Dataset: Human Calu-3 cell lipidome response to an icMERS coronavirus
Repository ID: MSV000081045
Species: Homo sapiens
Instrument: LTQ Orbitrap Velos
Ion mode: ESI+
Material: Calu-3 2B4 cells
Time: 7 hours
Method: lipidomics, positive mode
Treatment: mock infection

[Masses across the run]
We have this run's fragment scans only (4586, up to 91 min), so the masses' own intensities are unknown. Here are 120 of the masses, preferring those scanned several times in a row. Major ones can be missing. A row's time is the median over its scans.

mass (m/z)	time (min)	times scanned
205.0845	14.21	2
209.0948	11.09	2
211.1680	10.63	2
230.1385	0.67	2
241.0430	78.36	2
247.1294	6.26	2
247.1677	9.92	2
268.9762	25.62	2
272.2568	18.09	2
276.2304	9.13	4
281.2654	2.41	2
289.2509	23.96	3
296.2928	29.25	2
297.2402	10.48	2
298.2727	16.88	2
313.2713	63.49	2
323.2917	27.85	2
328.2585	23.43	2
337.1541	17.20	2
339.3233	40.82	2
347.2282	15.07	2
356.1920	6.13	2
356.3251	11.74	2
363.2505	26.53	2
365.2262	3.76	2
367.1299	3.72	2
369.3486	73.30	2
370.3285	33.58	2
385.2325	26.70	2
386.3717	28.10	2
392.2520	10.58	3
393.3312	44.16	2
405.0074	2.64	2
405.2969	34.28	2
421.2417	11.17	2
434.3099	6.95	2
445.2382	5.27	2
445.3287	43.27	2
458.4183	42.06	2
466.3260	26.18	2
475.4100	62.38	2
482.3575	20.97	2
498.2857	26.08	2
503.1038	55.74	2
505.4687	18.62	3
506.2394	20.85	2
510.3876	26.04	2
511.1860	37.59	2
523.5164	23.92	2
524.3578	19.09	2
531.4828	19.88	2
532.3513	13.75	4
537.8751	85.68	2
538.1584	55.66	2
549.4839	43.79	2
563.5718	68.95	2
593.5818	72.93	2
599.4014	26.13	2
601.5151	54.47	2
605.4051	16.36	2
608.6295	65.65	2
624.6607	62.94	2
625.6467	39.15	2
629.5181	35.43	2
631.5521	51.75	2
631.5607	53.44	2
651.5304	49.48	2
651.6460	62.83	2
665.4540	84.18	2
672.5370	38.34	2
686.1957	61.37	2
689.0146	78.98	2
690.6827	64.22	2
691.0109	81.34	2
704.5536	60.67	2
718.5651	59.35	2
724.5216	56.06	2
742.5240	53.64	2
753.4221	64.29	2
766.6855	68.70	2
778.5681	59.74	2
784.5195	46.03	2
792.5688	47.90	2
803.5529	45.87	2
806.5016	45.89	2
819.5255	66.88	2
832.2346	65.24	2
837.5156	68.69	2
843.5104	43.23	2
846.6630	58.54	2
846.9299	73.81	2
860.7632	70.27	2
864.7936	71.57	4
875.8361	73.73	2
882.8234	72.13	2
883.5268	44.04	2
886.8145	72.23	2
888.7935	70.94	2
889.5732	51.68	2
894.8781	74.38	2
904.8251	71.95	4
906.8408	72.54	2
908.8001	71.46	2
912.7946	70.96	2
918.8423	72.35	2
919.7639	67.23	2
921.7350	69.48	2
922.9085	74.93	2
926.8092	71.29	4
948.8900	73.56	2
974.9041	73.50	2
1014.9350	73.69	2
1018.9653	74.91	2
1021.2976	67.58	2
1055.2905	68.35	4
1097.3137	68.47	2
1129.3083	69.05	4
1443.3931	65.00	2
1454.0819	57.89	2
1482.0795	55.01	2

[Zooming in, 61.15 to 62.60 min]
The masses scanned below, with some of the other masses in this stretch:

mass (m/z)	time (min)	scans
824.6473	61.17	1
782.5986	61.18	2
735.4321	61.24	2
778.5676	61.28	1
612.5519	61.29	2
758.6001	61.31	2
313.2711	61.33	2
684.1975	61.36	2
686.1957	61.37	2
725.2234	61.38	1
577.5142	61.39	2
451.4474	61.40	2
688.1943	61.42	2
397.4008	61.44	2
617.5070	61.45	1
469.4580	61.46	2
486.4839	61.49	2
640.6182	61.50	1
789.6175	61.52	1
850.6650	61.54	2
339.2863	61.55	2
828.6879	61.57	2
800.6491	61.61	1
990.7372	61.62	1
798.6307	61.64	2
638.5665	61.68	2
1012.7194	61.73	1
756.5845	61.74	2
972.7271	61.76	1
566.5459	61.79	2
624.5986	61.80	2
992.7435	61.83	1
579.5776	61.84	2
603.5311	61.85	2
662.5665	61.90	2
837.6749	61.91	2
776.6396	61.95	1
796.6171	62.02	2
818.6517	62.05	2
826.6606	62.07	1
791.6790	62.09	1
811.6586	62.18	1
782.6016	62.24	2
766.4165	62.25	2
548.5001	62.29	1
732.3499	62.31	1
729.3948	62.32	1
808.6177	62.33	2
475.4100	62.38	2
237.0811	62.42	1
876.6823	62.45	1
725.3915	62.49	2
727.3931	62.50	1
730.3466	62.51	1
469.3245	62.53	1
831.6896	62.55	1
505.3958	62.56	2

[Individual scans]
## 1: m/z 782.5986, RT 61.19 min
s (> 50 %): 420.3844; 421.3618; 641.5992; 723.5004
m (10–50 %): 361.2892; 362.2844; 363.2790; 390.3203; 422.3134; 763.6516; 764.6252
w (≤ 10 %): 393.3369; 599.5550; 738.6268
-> Tentative composition C45H85NO7P+.

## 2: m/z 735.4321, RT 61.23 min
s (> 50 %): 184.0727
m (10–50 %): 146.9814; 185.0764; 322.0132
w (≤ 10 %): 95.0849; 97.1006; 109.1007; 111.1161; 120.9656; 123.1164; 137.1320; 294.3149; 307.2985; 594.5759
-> Low-mass fragments fit 123.1164 C9H15+, 109.1007 C8H13+, 97.1006 C7H13+, 95.0849 C7H11+. No confident formula. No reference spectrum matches.

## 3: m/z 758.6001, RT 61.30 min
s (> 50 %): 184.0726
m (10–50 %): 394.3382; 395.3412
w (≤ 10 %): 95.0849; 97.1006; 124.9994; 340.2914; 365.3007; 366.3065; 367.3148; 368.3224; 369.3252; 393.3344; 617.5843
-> Tentative composition C43H85NO7P+.
Annotated peaks:
  393.3344 = C25H45O3+
  184.0726 = C5H15NO4P+
  97.1006 = C7H13+

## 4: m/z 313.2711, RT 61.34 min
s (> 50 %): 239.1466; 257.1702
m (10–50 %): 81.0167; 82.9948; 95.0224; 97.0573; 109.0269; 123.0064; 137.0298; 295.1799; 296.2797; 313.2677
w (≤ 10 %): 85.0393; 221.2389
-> The ion is C19H37O3+. This scan alone may not settle the call. Some main peaks are unassigned, so the spectrum may be mixed.

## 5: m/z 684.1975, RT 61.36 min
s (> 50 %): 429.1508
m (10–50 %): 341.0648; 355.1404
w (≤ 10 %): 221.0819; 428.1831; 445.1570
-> Reads as siloxane background ion. This scan alone may not settle the call.

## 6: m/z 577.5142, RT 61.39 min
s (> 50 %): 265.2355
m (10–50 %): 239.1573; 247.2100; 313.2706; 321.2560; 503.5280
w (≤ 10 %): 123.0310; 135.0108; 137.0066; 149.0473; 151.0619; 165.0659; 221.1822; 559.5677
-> The ion is C37H69O4+. This scan alone may not settle the call.

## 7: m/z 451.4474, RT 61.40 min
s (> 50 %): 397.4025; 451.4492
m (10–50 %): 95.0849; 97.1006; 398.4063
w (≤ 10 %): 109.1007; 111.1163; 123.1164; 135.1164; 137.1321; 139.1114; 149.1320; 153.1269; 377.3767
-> Tentative formulas, best first: C30H59O2+ 0.86. Under C30H59O2+: peaks explained: 397.4025 C26H53O2+, 377.3767 C26H49O+, 153.1269 C10H17O+, 149.1320 C11H17+, 139.1114 C9H15O+, 137.1321 C10H17+, 135.1164 C10H15+, 123.1164 C9H15+, 111.1163 C8H15+, 109.1007 C8H13+, 97.1006 C7H13+, 95.0849 C7H11+. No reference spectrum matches.

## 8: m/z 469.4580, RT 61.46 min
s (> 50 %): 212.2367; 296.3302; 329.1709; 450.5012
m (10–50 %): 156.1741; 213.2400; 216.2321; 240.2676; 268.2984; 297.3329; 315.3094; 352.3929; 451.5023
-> Tentative composition C30H61O3+. This scan alone may not settle the call.

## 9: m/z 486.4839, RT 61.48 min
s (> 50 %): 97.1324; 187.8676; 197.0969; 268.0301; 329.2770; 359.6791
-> Tentative composition C30H64NO3+. This scan alone may not settle the call.

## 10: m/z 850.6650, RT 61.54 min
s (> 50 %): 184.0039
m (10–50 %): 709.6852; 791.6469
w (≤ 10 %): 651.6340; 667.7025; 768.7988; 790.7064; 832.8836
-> Tentative composition C50H93NO7P+. This scan alone may not settle the call.

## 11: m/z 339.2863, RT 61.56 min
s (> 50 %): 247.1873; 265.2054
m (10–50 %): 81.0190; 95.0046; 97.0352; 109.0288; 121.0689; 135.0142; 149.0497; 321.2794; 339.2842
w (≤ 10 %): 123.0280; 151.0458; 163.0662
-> The ion is C21H39O3+. This scan alone may not settle the call. Some main peaks are unassigned, so the spectrum may be mixed.

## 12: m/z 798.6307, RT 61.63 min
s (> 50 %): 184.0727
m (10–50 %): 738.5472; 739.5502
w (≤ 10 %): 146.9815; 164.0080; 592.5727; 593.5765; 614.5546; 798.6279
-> A weak lead: PC O-38:3, C46H88NO7P, [M+H]+. This scan alone may not settle the call.
Annotated peaks:
  798.6279 = precursor
  184.0727 = C5H15NO4P+

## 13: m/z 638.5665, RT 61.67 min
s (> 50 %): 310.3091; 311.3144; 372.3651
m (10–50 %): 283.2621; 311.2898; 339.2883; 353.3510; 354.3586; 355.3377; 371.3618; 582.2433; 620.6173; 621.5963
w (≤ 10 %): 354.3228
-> Tentative composition C39H76NO5+.

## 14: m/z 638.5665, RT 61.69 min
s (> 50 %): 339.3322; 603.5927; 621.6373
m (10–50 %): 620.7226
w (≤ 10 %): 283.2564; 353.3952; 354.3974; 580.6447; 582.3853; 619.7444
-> The ion is C39H76NO5+. This scan alone may not settle the call. Some main peaks are unassigned, so the spectrum may be mixed.

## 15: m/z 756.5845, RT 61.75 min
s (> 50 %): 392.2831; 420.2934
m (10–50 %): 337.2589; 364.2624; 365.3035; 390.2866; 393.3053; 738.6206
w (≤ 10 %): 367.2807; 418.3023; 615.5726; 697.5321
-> Tentative composition C43H83NO7P+. Likely class: Glycerophospholipids.
Annotated peaks:
  365.3035 = C23H41O3+
  364.2624 = C25H34NO+
  337.2589 = C20H35NO3+•

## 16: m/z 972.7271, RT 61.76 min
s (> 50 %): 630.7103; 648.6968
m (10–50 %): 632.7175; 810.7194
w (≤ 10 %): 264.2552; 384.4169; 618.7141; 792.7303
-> The ion is C54H102NO13+. This scan alone may not settle the call.

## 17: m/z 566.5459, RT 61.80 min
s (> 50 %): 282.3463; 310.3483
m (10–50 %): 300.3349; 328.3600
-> The ion is C36H72NO3+. This scan alone may not settle the call. Some main peaks are unassigned, so the spectrum may be mixed.

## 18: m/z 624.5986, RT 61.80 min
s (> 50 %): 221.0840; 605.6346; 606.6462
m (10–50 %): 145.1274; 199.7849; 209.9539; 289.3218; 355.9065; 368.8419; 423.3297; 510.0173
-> Reads as siloxane background ion. This scan alone may not settle the call.

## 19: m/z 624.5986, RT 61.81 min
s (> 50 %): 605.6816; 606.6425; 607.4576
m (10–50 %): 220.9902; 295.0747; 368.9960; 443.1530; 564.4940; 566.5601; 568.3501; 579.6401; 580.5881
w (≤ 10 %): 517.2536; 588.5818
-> Reads as siloxane background ion. This scan alone may not settle the call.

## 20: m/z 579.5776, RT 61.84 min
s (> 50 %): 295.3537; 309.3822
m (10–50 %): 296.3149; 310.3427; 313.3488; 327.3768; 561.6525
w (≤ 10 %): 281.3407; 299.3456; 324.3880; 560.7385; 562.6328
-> The ion is C37H75N2O2+. This scan alone may not settle the call. Some main peaks are unassigned, so the spectrum may be mixed.

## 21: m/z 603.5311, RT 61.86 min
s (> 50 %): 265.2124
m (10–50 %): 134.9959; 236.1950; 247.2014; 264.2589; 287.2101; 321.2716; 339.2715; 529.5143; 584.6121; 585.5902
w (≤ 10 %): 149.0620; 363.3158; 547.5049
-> Tentative composition C39H71O4+.

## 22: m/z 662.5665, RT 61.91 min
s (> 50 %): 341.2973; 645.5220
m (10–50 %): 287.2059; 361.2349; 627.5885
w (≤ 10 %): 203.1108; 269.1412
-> Tentative composition C41H76NO5+. Some main peaks are unassigned, so the spectrum may be mixed.

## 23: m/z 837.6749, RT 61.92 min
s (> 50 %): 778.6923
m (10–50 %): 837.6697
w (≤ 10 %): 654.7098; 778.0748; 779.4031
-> The ion is C47H95N2NaO6P+. This scan alone may not settle the call.

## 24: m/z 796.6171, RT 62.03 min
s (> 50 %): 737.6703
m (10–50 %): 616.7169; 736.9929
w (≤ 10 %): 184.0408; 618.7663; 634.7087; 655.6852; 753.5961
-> Tentative composition C44H88NNaO7P+. This scan alone may not settle the call. Some main peaks are unassigned, so the spectrum may be mixed.

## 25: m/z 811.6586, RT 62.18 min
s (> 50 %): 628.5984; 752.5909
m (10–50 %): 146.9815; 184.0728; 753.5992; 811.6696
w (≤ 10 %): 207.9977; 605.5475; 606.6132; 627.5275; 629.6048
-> Probably SM 40:0;O2, C45H93N2O6P, as [M+Na]+.
Annotated peaks:
  811.6696 = precursor
  752.5909 = C42H84NNaO6P+ (loss of C3H9N)
  207.9977 = C3H8NNaO6P+
  146.9815 = C2H5NaO4P+

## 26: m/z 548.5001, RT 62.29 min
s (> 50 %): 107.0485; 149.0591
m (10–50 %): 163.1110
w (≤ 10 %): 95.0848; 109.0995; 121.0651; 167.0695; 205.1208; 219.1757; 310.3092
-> Likely Irganox 1076, CCCCCCCCCCCCCCCCCCOC(=O)CCc1cc(C(C)(C)C)c(O)c(C(C)(C)C)c1 or a close isomer (C35H62O3, [M+NH4]+).
Annotated peaks:
  167.0695 = C9H11O3+
  163.1110 = C11H15O+
  149.0591 = C9H9O2+
  107.0485 = C7H7O+

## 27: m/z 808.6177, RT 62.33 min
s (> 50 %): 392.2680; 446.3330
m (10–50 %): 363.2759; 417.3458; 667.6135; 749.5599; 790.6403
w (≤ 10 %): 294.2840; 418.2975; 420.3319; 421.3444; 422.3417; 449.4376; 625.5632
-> The ion is C47H87NO7P+. This scan alone may not settle the call.

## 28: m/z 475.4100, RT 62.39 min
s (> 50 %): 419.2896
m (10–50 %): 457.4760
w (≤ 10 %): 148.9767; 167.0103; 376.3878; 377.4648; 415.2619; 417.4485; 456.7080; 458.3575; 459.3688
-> Tentative composition C31H55O3+. This scan alone may not settle the call. Some main peaks are unassigned, so the spectrum may be mixed.

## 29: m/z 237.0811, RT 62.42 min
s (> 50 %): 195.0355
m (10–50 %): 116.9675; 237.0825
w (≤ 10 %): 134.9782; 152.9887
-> Reads as inorganic or metal-containing ion.

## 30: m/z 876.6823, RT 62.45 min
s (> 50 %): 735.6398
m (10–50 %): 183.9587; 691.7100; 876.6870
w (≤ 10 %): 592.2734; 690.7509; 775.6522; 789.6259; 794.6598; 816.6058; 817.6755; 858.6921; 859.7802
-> Tentative composition C52H95NO7P+. This scan alone may not settle the call.
Annotated peaks:
  876.6870 = precursor
  735.6398 = C46H88O4P+
  691.7100 = C50H91+

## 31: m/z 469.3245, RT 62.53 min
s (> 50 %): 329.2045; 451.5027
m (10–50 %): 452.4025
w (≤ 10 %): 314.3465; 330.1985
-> Tentative composition C28H46NaO4+. This scan alone may not settle the call.

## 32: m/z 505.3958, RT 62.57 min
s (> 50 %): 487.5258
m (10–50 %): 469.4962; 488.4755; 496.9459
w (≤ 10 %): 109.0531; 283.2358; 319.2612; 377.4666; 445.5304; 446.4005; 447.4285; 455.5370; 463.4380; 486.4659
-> Tentative composition C30H53N2O4+. This scan alone may not settle the call.

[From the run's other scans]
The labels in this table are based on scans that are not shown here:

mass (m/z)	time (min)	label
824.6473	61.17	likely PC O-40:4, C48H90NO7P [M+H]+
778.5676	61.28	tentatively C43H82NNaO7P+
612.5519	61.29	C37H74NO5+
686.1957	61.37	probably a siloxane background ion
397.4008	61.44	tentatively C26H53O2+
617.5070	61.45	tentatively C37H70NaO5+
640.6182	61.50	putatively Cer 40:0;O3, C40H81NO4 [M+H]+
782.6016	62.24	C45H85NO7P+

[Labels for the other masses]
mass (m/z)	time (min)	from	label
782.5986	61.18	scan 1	tentatively C45H85NO7P+
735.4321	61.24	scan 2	unlabelled
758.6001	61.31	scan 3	tentatively C43H85NO7P+
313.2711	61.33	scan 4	probably C19H37O3+ (the spectrum may be mixed)
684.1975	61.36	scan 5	probably a siloxane background ion
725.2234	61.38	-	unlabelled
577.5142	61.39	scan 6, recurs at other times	probably C37H69O4+ (perhaps background, or a peak's tail)
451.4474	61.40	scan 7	unlabelled
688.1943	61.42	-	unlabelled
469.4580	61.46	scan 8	tentatively C30H61O3+
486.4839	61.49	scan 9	tentatively C30H64NO3+
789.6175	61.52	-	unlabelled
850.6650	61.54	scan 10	tentatively C50H93NO7P+
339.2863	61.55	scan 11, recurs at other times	probably C21H39O3+ (the spectrum may be mixed) (perhaps background, or a peak's tail)
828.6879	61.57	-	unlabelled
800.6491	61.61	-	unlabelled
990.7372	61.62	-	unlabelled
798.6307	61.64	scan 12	tentatively PC O-38:3, C46H88NO7P [M+H]+
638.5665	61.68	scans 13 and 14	tentatively C39H76NO5+
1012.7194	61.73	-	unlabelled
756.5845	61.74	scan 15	tentatively C43H83NO7P+
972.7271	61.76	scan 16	probably C54H102NO13+
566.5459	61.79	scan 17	probably C36H72NO3+ (the spectrum may be mixed)
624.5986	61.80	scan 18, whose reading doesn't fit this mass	unlabelled
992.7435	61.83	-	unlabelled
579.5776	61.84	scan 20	probably C37H75N2O2+ (the spectrum may be mixed)
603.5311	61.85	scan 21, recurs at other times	tentatively C39H71O4+ (perhaps background, or a peak's tail)
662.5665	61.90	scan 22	tentatively C41H76NO5+ (the spectrum may be mixed)
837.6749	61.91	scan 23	probably C47H95N2NaO6P+
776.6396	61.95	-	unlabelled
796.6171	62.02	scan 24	tentatively C44H88NNaO7P+ (the spectrum may be mixed)
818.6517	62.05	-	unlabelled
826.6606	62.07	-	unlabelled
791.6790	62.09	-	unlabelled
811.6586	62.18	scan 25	likely SM 40:0;O2, C45H93N2O6P [M+Na]+
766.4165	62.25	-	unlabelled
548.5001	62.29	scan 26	likely Irganox 1076 or an isomer, C35H62O3 [M+NH4]+, usually a lab contaminant
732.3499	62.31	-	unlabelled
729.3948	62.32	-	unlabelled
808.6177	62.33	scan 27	probably C47H87NO7P+
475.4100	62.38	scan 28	tentatively C31H55O3+ (the spectrum may be mixed)
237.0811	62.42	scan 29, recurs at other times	probably an inorganic or metal-containing ion (perhaps background, or a peak's tail)
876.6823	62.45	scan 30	tentatively C52H95NO7P+
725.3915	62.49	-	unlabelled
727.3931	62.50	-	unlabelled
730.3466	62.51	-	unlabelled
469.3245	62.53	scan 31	tentatively C28H46NaO4+
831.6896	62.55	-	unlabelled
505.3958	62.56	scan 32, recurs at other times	tentatively C30H53N2O4+ (perhaps background, or a peak's tail)